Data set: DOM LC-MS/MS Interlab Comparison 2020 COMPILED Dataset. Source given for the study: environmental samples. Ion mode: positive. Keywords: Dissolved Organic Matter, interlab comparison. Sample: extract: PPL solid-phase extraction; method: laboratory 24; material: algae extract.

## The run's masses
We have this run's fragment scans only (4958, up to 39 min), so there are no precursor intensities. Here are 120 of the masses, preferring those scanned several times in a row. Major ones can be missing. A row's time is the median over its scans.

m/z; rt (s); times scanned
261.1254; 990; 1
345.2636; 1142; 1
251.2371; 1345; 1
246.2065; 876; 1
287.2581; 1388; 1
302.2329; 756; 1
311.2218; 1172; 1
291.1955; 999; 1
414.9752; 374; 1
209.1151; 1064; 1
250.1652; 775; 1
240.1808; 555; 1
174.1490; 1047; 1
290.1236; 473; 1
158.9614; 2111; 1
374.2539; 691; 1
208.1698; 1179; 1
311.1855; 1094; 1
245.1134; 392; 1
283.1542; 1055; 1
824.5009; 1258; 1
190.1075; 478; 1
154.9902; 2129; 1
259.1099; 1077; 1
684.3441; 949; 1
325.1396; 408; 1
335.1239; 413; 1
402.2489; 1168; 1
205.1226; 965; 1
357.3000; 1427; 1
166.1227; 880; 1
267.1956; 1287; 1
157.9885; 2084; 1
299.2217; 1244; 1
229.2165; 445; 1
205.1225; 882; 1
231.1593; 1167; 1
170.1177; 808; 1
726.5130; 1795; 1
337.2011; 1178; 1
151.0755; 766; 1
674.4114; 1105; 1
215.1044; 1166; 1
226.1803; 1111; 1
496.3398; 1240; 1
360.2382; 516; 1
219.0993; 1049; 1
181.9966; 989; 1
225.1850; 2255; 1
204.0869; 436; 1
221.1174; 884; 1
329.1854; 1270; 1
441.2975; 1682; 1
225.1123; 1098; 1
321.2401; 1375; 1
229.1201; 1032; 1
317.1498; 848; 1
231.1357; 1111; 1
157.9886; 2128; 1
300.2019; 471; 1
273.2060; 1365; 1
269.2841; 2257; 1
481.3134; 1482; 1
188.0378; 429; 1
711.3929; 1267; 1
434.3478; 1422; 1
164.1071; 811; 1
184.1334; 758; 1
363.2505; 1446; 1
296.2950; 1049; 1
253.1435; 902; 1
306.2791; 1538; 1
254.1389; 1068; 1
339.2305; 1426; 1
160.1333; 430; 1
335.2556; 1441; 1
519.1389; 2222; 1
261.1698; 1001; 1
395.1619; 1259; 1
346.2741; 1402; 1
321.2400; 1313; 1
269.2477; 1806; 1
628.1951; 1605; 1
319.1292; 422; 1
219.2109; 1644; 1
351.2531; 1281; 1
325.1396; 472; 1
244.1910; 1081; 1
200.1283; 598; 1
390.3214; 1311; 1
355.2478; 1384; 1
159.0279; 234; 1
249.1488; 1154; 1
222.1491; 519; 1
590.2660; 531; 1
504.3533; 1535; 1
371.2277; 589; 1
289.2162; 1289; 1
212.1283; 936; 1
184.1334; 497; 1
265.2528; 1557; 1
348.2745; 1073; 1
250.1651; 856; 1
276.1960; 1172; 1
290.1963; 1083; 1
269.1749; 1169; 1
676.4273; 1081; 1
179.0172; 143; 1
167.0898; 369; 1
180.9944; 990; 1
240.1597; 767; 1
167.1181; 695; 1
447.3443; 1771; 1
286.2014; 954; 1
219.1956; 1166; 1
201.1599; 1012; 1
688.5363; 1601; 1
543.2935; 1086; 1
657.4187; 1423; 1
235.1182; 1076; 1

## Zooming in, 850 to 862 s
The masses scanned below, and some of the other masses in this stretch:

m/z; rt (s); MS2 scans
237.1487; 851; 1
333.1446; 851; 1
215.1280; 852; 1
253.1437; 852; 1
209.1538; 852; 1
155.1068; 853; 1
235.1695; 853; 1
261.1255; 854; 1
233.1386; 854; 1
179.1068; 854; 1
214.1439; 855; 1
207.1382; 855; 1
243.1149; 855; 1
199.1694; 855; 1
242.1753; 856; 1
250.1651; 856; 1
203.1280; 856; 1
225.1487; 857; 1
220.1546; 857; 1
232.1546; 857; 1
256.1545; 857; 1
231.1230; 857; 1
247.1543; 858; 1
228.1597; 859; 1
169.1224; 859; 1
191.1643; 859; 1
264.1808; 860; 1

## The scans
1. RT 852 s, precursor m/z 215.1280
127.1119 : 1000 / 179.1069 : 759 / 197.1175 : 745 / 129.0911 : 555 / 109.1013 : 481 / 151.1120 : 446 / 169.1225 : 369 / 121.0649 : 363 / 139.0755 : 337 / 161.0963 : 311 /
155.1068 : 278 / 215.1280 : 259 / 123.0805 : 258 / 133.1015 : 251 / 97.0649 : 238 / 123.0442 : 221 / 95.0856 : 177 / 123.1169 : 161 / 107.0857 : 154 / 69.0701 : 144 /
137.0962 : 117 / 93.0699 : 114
Likely formula C11H18O4 ([M+H]+, ion C11H19O4+). (p = 0.96).
Fragment ions: 215.1280 C11H19O4+ precursor | 197.1175 C11H17O3+ | 179.1069 C11H15O2+ | 169.1225 C10H17O2+ | 161.0963 C11H13O+ | 155.1068 C9H15O2+ | 151.1120 C10H15O+ | 139.0755 C8H11O2+ | 137.0962 C9H13O+ | 133.1015 C10H13+ | 129.0911 C7H13O2+ | 127.1119 C8H15O+ | 123.1169 C9H15+ | 123.0805 C8H11O+ | 121.0649 C8H9O+ | 109.1013 C8H13+ | 107.0857 C8H11+ | 97.0649 C6H9O+ | 95.0856 C7H11+ | 93.0699 C7H9+ | 69.0701 C5H9+

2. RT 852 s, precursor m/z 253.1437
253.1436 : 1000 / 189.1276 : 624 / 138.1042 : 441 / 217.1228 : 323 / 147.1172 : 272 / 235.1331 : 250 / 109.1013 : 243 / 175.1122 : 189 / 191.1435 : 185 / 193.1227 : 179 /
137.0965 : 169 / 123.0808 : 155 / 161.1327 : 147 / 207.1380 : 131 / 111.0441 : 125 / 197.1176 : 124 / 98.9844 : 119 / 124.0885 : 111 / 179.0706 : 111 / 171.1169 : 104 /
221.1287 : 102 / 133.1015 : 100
Likely formula C14H20O4 ([M+H]+, ion C14H21O4+). (p = 0.95).
Fragment ions: 253.1436 C14H21O4+ precursor | 235.1331 C14H19O3+ | 217.1228 C14H17O2+ | 207.1380 C13H19O2+ | 197.1176 C11H17O3+ | 193.1227 C12H17O2+ | 191.1435 C13H19O+ | 189.1276 C13H17O+ | 179.0706 C10H11O3+ | 175.1122 C12H15O+ | 171.1169 C13H15+ | 161.1327 C12H17+ | 147.1172 C11H15+ | 137.0965 C9H13O+ | 133.1015 C10H13+ | 123.0808 C8H11O+ | 111.0441 C6H7O2+ | 109.1013 C8H13+

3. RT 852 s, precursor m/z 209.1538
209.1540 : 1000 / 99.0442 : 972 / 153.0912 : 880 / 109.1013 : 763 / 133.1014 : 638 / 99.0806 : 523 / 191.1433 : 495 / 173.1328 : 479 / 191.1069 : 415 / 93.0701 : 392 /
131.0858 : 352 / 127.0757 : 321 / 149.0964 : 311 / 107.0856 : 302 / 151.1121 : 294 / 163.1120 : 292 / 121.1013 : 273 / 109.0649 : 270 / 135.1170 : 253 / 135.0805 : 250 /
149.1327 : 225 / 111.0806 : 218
Likely formula C13H20O2 ([M+H]+, ion C13H21O2+). (p = 0.81).
Fragment ions: 209.1540 C13H21O2+ precursor | 191.1433 C13H19O+ | 173.1328 C13H17+ | 163.1120 C11H15O+ | 153.0912 C9H13O2+ | 151.1121 C10H15O+ | 149.1327 C11H17+ | 149.0964 C10H13O+ | 135.1170 C10H15+ | 135.0805 C9H11O+ | 133.1014 C10H13+ | 131.0858 C10H11+ | 127.0757 C7H11O2+ | 111.0806 C7H11O+ | 109.1013 C8H13+ | 109.0649 C7H9O+ | 107.0856 C8H11+ | 99.0806 C6H11O+ | 99.0442 C5H7O2+ | 93.0701 C7H9+

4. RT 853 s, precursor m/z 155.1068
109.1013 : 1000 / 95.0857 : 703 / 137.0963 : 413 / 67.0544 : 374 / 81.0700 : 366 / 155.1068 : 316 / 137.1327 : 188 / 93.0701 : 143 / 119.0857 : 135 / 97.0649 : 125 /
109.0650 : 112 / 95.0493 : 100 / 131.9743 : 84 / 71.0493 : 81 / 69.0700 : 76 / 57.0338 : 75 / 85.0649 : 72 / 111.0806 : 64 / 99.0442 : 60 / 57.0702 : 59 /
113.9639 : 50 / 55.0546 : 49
Ion formula C9H15O2+; adduct and structure open. (p = 1.00).
Fragment ions: 155.1068 C9H15O2+ precursor | 137.0963 C9H13O+ | 119.0857 C9H11+ | 111.0806 C7H11O+ | 109.1013 C8H13+ | 109.0650 C7H9O+ | 99.0442 C5H7O2+ | 97.0649 C6H9O+ | 95.0857 C7H11+ | 95.0493 C6H7O+ | 93.0701 C7H9+ | 85.0649 C5H9O+ | 81.0700 C6H9+ | 71.0493 C4H7O+ | 69.0700 C5H9+ | 67.0544 C5H7+ | 57.0702 C4H9+ | 57.0338 C3H5O+ | 55.0546 C4H7+

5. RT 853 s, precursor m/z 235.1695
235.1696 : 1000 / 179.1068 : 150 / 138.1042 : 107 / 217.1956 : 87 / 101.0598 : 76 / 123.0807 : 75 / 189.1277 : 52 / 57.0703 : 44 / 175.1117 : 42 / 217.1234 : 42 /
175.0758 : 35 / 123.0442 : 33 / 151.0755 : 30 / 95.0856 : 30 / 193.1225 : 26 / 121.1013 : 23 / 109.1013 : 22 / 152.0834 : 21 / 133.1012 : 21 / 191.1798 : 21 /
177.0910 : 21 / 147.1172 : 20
Likely formula C15H22O2 ([M+H]+, ion C15H23O2+). (p = 0.85).
Fragment ions: 235.1696 C15H23O2+ precursor | 193.1225 C12H17O2+ | 191.1798 C14H23+ | 189.1277 C13H17O+ | 179.1068 C11H15O2+ | 177.0910 C11H13O2+ | 175.1117 C12H15O+ | 152.0834 C9H12O2+• | 151.0755 C9H11O2+ | 147.1172 C11H15+ | 133.1012 C10H13+ | 123.0807 C8H11O+ | 123.0442 C7H7O2+ | 109.1013 C8H13+ | 101.0598 C5H9O2+ | 95.0856 C7H11+ | 57.0703 C4H9+
Structure candidates for C15H22O2 [M+H]+, most likely first: 44% 3,5-Ditert-butyl-4-hydroxybenzaldehyde, CC(C)(C)c1cc(C=O)cc(C(C)(C)C)c1O | 6% 3,5-Di-tert-butylsalicylaldehyde, CC(C)(C)c1cc(C=O)c(O)c(C(C)(C)C)c1 | 50% other

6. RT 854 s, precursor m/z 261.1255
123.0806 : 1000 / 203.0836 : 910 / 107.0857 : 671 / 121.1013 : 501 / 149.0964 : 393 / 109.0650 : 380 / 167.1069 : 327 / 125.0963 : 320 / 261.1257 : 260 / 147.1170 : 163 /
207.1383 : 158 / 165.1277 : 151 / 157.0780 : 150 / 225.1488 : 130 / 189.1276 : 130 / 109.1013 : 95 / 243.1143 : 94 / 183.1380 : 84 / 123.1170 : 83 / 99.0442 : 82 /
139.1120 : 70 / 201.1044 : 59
Formula candidates: C12H22O4P+, score 0.76; C13H22ClO3+, score 0.13. Top candidate: [M+H]+ of C12H21O4P. If C12H22O4P+: fragment formulas: 243.1143 C12H20O3P+, 203.0836 C9H16O3P+, 165.1277 C11H17O+, 149.0964 C10H13O+, 147.1170 C11H15+, 139.1120 C9H15O+, 125.0963 C8H13O+, 123.1170 C9H15+, 123.0806 C8H11O+, 109.1013 C8H13+, 109.0650 C7H9O+, 107.0857 C8H11+.

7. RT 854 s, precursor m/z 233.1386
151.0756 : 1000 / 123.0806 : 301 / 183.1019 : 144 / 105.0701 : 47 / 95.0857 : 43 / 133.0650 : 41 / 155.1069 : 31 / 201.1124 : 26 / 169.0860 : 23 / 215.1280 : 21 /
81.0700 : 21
Likely formula C11H20O5 ([M+H]+, ion C11H21O5+). (p = 0.98).
Fragment ions: 183.1019 C10H15O3+ | 151.0756 C9H11O2+ | 133.0650 C9H9O+ | 123.0806 C8H11O+ | 105.0701 C8H9+ | 95.0857 C7H11+

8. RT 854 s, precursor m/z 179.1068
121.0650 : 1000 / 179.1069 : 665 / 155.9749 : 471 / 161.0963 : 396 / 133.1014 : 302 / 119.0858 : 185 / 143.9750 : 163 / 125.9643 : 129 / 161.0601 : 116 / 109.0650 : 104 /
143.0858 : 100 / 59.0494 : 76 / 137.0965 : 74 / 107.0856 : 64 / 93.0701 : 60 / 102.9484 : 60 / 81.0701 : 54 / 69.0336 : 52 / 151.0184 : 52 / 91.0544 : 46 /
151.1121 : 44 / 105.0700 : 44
Ion formula C11H15O2+; adduct and structure open. (p = 1.00).
Fragment ions: 179.1069 C11H15O2+ precursor | 161.0963 C11H13O+ | 151.1121 C10H15O+ | 143.0858 C11H11+ | 137.0965 C9H13O+ | 133.1014 C10H13+ | 121.0650 C8H9O+ | 119.0858 C9H11+ | 109.0650 C7H9O+ | 107.0856 C8H11+ | 105.0700 C8H9+ | 93.0701 C7H9+ | 91.0544 C7H7+ | 81.0701 C6H9+ | 69.0336 C4H5O+ | 59.0494 C3H7O+

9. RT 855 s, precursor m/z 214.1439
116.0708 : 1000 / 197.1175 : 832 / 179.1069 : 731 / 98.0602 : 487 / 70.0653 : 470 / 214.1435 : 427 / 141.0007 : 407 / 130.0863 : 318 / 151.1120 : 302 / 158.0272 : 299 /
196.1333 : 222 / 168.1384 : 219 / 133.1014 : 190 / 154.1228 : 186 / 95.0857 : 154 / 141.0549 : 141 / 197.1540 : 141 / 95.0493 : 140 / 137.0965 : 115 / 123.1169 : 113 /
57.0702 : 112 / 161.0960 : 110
Likely formula C11H19NO3 ([M+H]+, ion C11H20NO3+). (p = 0.82).
Fragment ions: 214.1435 C11H20NO3+ precursor | 197.1175 C11H17O3+ | 196.1333 C11H18NO2+ | 179.1069 C11H15O2+ | 168.1384 C10H18NO+ | 161.0960 C11H13O+ | 154.1228 C9H16NO+ | 151.1120 C10H15O+ | 141.0549 C7H9O3+ | 137.0965 C9H13O+ | 133.1014 C10H13+ | 130.0863 C6H12NO2+ | 123.1169 C9H15+ | 116.0708 C5H10NO2+ | 98.0602 C5H8NO+ | 95.0857 C7H11+ | 95.0493 C6H7O+ | 70.0653 C4H8N+ | 57.0702 C4H9+

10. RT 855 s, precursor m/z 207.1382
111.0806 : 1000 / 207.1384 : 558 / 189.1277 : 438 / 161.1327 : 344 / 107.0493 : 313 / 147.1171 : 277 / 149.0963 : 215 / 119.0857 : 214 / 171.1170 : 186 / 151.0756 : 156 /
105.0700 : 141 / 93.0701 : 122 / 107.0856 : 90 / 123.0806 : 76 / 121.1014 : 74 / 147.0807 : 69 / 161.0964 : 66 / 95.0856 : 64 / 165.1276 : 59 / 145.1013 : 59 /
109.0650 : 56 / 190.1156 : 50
Ion formula C13H19O2+; adduct and structure open. (p = 1.00).
Fragment ions: 207.1384 C13H19O2+ precursor | 189.1277 C13H17O+ | 171.1170 C13H15+ | 165.1276 C11H17O+ | 161.1327 C12H17+ | 161.0964 C11H13O+ | 151.0756 C9H11O2+ | 149.0963 C10H13O+ | 147.1171 C11H15+ | 147.0807 C10H11O+ | 145.1013 C11H13+ | 123.0806 C8H11O+ | 119.0857 C9H11+ | 111.0806 C7H11O+ | 109.0650 C7H9O+ | 107.0856 C8H11+ | 107.0493 C7H7O+ | 105.0700 C8H9+ | 95.0856 C7H11+ | 93.0701 C7H9+

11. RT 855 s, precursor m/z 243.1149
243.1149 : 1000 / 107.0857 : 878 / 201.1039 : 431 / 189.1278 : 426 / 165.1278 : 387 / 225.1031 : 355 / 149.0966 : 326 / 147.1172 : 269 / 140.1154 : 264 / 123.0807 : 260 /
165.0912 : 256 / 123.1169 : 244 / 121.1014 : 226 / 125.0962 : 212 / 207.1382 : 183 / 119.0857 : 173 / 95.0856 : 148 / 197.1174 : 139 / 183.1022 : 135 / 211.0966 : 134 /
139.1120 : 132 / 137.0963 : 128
Tentative composition C13H20ClO2+. (p = 0.59).
Fragment ions: 243.1149 C13H20ClO2+ precursor | 207.1382 C13H19O2+ | 201.1039 C11H18ClO+ | 189.1278 C13H17O+ | 165.1278 C11H17O+ | 165.0912 C10H13O2+ | 149.0966 C10H13O+ | 147.1172 C11H15+ | 139.1120 C9H15O+ | 137.0963 C9H13O+ | 125.0962 C8H13O+ | 123.1169 C9H15+ | 123.0807 C8H11O+ | 119.0857 C9H11+ | 107.0857 C8H11+ | 95.0856 C7H11+
Structure candidates for C13H19ClO2 [M+H]+, most likely first: 29% 2-[2-(3-methylpent-2-enyl)-3-oxocyclopentyl]acetyl chloride, CCC(C)=CCC1C(=O)CCC1CC(=O)Cl | 9% 2-(2-hex-3-enyl-3-oxocyclopentyl)acetyl chloride, CCC=CCCC1C(=O)CCC1CC(=O)Cl | 4% 2-(2-hex-2-enyl-3-oxocyclopentyl)acetyl chloride, CCCC=CCC1C(=O)CCC1CC(=O)Cl | 58% other

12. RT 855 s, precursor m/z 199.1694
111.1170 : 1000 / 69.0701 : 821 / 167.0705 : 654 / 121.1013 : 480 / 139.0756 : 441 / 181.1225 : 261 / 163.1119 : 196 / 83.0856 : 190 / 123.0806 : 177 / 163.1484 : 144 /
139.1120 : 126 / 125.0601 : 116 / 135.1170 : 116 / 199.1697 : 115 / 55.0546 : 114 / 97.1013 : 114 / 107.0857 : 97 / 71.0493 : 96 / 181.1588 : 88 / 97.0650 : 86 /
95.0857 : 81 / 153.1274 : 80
Likely formula C12H22O2 ([M+H]+, ion C12H23O2+). (p = 0.93).
Fragment ions: 199.1697 C12H23O2+ precursor | 181.1588 C12H21O+ | 163.1484 C12H19+ | 153.1274 C10H17O+ | 139.1120 C9H15O+ | 135.1170 C10H15+ | 111.1170 C8H15+ | 107.0857 C8H11+ | 97.1013 C7H13+ | 97.0650 C6H9O+ | 95.0857 C7H11+ | 83.0856 C6H11+ | 71.0493 C4H7O+ | 69.0701 C5H9+ | 55.0546 C4H7+

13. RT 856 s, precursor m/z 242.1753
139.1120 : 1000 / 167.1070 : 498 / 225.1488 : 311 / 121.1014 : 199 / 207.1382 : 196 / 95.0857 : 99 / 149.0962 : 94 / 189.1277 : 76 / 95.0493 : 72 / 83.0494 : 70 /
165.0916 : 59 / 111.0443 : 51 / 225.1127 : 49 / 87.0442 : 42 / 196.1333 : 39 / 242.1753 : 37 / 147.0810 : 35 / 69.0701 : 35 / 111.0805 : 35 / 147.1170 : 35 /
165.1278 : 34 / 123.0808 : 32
Ion formula C13H24NO3+; adduct and structure open. (p = 1.00).
Fragment ions: 242.1753 C13H24NO3+ precursor | 225.1488 C13H21O3+ | 207.1382 C13H19O2+ | 189.1277 C13H17O+ | 167.1070 C10H15O2+ | 165.0916 C10H13O2+ | 149.0962 C10H13O+ | 139.1120 C9H15O+ | 111.0443 C6H7O2+ | 95.0857 C7H11+ | 95.0493 C6H7O+ | 87.0442 C4H7O2+ | 83.0494 C5H7O+

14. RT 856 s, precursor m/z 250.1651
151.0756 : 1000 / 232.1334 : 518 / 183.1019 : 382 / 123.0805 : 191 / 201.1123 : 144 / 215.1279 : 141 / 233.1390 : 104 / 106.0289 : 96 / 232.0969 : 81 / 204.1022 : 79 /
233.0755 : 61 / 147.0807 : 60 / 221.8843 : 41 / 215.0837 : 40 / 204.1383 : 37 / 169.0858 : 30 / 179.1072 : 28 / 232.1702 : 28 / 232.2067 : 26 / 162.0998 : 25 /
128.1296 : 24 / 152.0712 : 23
Appears at about the same time as scan 7, and together they fit one molecule, C11H20O5, as [M+H]+ there and [M+NH4]+ here. So this ion is probably C11H24NO5+.
Fragment ions: 215.1279 C11H19O4+ | 201.1123 C10H17O4+ | 183.1019 C10H15O3+ | 151.0756 C9H11O2+ | 147.0807 C10H11O+ | 123.0805 C8H11O+

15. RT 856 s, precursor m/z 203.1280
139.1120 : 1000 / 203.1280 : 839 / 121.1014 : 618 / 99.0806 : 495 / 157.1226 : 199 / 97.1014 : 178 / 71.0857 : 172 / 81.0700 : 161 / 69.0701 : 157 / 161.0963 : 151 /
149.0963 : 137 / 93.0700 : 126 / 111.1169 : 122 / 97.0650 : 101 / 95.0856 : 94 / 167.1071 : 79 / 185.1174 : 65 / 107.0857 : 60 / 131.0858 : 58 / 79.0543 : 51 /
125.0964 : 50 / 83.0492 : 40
Ion formula C10H19O4+; adduct and structure open. (p = 1.00). Class: Fatty Acyls.
Fragment ions: 203.1280 C10H19O4+ precursor | 185.1174 C10H17O3+ | 167.1071 C10H15O2+ | 157.1226 C9H17O2+ | 149.0963 C10H13O+ | 139.1120 C9H15O+ | 131.0858 C10H11+ | 125.0964 C8H13O+ | 111.1169 C8H15+ | 107.0857 C8H11+ | 99.0806 C6H11O+ | 97.1014 C7H13+ | 97.0650 C6H9O+ | 95.0856 C7H11+ | 93.0700 C7H9+ | 81.0700 C6H9+ | 79.0543 C6H7+ | 71.0857 C5H11+ | 69.0701 C5H9+

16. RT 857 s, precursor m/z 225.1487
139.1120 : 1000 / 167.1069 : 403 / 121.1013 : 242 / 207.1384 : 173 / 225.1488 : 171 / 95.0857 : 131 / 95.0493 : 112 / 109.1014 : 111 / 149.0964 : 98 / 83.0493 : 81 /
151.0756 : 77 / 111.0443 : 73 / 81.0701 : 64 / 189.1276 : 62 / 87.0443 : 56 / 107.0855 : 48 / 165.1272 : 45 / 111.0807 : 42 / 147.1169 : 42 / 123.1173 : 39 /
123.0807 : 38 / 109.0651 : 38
Ion formula C13H21O3+; adduct and structure open. (p = 1.00).
Fragment ions: 225.1488 C13H21O3+ precursor | 207.1384 C13H19O2+ | 189.1276 C13H17O+ | 167.1069 C10H15O2+ | 165.1272 C11H17O+ | 151.0756 C9H11O2+ | 149.0964 C10H13O+ | 147.1169 C11H15+ | 139.1120 C9H15O+ | 111.0807 C7H11O+ | 111.0443 C6H7O2+ | 109.1014 C8H13+ | 107.0855 C8H11+ | 95.0857 C7H11+ | 95.0493 C6H7O+ | 87.0443 C4H7O2+ | 83.0493 C5H7O+ | 81.0701 C6H9+

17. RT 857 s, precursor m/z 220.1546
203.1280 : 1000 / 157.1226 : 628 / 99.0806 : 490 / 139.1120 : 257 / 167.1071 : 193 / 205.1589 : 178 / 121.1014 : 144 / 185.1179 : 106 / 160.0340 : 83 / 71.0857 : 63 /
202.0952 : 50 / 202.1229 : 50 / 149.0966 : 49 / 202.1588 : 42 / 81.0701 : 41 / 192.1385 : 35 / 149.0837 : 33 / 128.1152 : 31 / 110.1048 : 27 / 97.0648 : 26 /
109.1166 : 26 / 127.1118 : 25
Likely formula C10H18O4 ([M+NH4]+, ion C10H22NO4+). (p = 0.99).
Fragment ions: 203.1280 C10H19O4+ | 185.1179 C10H17O3+ | 167.1071 C10H15O2+ | 157.1226 C9H17O2+ | 149.0966 C10H13O+ | 139.1120 C9H15O+ | 99.0806 C6H11O+ | 81.0701 C6H9+ | 71.0857 C5H11+

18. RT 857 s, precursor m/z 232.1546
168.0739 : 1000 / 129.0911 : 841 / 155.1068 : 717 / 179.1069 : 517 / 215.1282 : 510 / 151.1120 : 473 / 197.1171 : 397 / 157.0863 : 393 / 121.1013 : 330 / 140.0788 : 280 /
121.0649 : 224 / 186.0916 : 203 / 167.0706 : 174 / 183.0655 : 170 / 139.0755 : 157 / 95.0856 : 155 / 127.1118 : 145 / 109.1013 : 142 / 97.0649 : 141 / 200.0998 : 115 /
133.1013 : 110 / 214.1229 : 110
Likely formula C11H18O4 ([M+NH4]+, ion C11H22NO4+). (p = 0.96).
Fragment ions: 215.1282 C11H19O4+ | 197.1171 C11H17O3+ | 179.1069 C11H15O2+ | 157.0863 C8H13O3+ | 155.1068 C9H15O2+ | 151.1120 C10H15O+ | 139.0755 C8H11O2+ | 133.1013 C10H13+ | 129.0911 C7H13O2+ | 127.1118 C8H15O+ | 121.0649 C8H9O+ | 109.1013 C8H13+ | 97.0649 C6H9O+ | 95.0856 C7H11+

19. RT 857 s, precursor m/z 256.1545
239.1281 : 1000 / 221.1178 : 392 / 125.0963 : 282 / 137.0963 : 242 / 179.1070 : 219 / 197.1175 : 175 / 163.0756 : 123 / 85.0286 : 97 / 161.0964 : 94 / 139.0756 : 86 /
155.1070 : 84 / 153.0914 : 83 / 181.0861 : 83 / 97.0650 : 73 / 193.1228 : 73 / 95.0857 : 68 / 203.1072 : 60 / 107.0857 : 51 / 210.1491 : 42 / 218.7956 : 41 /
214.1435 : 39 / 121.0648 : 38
Ion formula C13H22NO4+; adduct and structure open. (p = 1.00).
Fragment ions: 239.1281 C13H19O4+ | 221.1178 C13H17O3+ | 210.1491 C12H20NO2+ | 203.1072 C13H15O2+ | 197.1175 C11H17O3+ | 193.1228 C12H17O2+ | 181.0861 C10H13O3+ | 179.1070 C11H15O2+ | 163.0756 C10H11O2+ | 161.0964 C11H13O+ | 155.1070 C9H15O2+ | 153.0914 C9H13O2+ | 139.0756 C8H11O2+ | 137.0963 C9H13O+ | 125.0963 C8H13O+ | 107.0857 C8H11+ | 97.0650 C6H9O+ | 95.0857 C7H11+ | 85.0286 C4H5O2+

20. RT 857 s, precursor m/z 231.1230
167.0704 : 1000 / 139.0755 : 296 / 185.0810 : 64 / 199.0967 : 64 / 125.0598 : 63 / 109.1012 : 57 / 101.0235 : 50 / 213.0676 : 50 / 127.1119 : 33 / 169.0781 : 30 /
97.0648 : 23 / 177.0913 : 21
Likely formula C11H18O5 ([M+H]+, ion C11H19O5+). (p = 0.93).
Fragment ions: 199.0967 C10H15O4+ | 185.0810 C9H13O4+ | 167.0704 C9H11O3+ | 139.0755 C8H11O2+ | 125.0598 C7H9O2+ | 109.1012 C8H13+ | 101.0235 C4H5O3+

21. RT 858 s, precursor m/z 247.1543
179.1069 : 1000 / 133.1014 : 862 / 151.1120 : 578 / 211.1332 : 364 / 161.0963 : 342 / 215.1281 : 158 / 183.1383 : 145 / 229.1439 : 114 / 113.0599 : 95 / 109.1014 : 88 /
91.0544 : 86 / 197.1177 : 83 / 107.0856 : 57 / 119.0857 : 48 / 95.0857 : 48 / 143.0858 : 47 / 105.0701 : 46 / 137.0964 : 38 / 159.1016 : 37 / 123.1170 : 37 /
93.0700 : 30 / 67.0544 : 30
Ion formula C12H23O5+; adduct and structure open. (p = 1.00).
Fragment ions: 229.1439 C12H21O4+ | 215.1281 C11H19O4+ | 211.1332 C12H19O3+ | 197.1177 C11H17O3+ | 183.1383 C11H19O2+ | 179.1069 C11H15O2+ | 161.0963 C11H13O+ | 151.1120 C10H15O+ | 143.0858 C11H11+ | 133.1014 C10H13+ | 119.0857 C9H11+ | 113.0599 C6H9O2+ | 109.1014 C8H13+ | 107.0856 C8H11+ | 105.0701 C8H9+ | 95.0857 C7H11+ | 91.0544 C7H7+

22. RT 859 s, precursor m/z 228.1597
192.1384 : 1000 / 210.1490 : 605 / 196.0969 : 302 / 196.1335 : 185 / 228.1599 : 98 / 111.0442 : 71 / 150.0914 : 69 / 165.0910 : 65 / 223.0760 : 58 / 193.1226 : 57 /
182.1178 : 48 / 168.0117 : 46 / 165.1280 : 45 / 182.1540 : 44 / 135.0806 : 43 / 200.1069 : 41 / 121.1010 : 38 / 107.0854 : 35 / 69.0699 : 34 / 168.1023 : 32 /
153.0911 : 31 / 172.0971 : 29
Ion formula C12H22NO3+; adduct and structure open. (p = 0.98).
Fragment ions: 228.1599 C12H22NO3+ precursor | 210.1490 C12H20NO2+ | 196.1335 C11H18NO2+ | 193.1226 C12H17O2+ | 192.1384 C12H18NO+ | 182.1540 C11H20NO+ | 182.1178 C10H16NO2+ | 165.1280 C11H17O+ | 165.0910 C10H13O2+ | 150.0914 C9H12NO+ | 135.0806 C9H11O+ | 111.0442 C6H7O2+

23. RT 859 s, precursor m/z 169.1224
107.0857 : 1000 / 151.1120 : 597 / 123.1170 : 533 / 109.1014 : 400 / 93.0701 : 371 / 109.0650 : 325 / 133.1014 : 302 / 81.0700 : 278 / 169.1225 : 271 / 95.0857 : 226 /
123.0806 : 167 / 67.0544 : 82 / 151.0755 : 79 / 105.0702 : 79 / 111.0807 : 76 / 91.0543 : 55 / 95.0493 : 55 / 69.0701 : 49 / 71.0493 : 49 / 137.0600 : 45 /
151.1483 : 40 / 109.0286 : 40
Ion formula C10H17O2+; adduct and structure open. (p = 1.00).
Fragment ions: 169.1225 C10H17O2+ precursor | 151.1120 C10H15O+ | 133.1014 C10H13+ | 123.1170 C9H15+ | 123.0806 C8H11O+ | 111.0807 C7H11O+ | 109.1014 C8H13+ | 109.0650 C7H9O+ | 107.0857 C8H11+ | 105.0702 C8H9+ | 95.0857 C7H11+ | 95.0493 C6H7O+ | 93.0701 C7H9+ | 91.0543 C7H7+ | 81.0700 C6H9+ | 71.0493 C4H7O+ | 69.0701 C5H9+ | 67.0544 C5H7+

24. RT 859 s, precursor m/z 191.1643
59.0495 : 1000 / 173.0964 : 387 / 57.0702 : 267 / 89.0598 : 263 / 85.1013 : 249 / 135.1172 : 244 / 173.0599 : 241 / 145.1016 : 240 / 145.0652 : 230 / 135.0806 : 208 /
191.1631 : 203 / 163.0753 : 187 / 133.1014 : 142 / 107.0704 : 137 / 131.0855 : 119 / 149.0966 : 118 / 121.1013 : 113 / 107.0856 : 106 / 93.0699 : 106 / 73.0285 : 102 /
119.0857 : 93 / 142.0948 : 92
Likely formula C10H22O3 ([M+H]+, ion C10H23O3+). (p = 0.94).
Fragment ions: 191.1631 C10H23O3+ precursor | 107.0856 C8H11+ | 107.0704 C4H11O3+ | 93.0699 C7H9+ | 89.0598 C4H9O2+ | 85.1013 C6H13+ | 73.0285 C3H5O2+ | 59.0495 C3H7O+ | 57.0702 C4H9+

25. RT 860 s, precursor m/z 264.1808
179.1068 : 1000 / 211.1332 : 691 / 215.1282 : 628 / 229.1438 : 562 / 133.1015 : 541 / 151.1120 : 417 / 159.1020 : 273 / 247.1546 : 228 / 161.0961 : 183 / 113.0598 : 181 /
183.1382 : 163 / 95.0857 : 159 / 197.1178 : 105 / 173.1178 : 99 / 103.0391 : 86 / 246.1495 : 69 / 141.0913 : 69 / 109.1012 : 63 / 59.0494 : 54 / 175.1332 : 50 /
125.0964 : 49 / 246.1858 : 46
Likely formula C12H22O5 ([M+NH4]+, ion C12H26NO5+). (p = 1.00).
Fragment ions: 247.1546 C12H23O5+ | 229.1438 C12H21O4+ | 215.1282 C11H19O4+ | 211.1332 C12H19O3+ | 197.1178 C11H17O3+ | 183.1382 C11H19O2+ | 179.1068 C11H15O2+ | 175.1332 C9H19O3+ | 173.1178 C9H17O3+ | 161.0961 C11H13O+ | 159.1020 C8H15O3+ | 151.1120 C10H15O+ | 141.0913 C8H13O2+ | 133.1015 C10H13+ | 125.0964 C8H13O+ | 113.0598 C6H9O2+ | 109.1012 C8H13+ | 103.0391 C4H7O3+ | 95.0857 C7H11+ | 59.0494 C3H7O+

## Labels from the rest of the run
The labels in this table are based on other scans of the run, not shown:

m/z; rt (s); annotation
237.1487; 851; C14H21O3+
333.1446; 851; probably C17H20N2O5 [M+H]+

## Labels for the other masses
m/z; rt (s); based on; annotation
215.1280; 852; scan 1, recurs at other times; probably C11H18O4 [M+H]+ (perhaps background, or a peak's tail)
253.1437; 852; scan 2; probably C14H20O4 [M+H]+
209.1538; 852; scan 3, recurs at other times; probably C13H20O2 [M+H]+ (perhaps background, or a peak's tail)
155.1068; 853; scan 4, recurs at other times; C9H15O2+ (perhaps background, or a peak's tail)
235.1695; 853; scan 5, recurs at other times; probably C15H22O2 [M+H]+ (perhaps background, or a peak's tail)
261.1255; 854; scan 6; not assigned
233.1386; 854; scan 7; probably C11H20O5 [M+H]+
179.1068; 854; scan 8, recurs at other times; C11H15O2+ (perhaps background, or a peak's tail)
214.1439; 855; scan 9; probably C11H19NO3 [M+H]+
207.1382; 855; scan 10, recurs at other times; C13H19O2+ (perhaps background, or a peak's tail)
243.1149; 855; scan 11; tentatively C13H20ClO2+
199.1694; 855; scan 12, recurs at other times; probably C12H22O2 [M+H]+ (perhaps background, or a peak's tail)
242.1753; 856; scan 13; C13H24NO3+
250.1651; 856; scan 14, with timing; probably [M+NH4]+ of the molecule that gives 233.1386 (C11H20O5)
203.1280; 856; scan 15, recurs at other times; C10H19O4+ (perhaps background, or a peak's tail)
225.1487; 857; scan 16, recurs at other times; C13H21O3+ (perhaps background, or a peak's tail)
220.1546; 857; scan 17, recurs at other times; probably C10H18O4 [M+NH4]+ (perhaps background, or a peak's tail)
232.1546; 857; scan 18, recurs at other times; probably C11H18O4 [M+NH4]+ (perhaps background, or a peak's tail)
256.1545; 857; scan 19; C13H22NO4+
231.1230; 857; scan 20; probably C11H18O5 [M+H]+
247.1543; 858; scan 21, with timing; probably [M+H]+ of the molecule that gives 264.1808 (C12H22O5)
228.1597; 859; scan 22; C12H22NO3+
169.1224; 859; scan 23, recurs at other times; C10H17O2+ (perhaps background, or a peak's tail)
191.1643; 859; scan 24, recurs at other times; probably C10H22O3 [M+H]+ (perhaps background, or a peak's tail)
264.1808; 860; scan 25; probably C12H22O5 [M+NH4]+

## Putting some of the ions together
- At 854 s, 2 masses probably come from one molecule, C11H20O5: 233.1386 [M+H]+ and 250.1651 [M+NH4]+.
- At 860 s, 2 masses probably come from one molecule, C12H22O5: 264.1808 [M+NH4]+ and 247.1543 [M+H]+.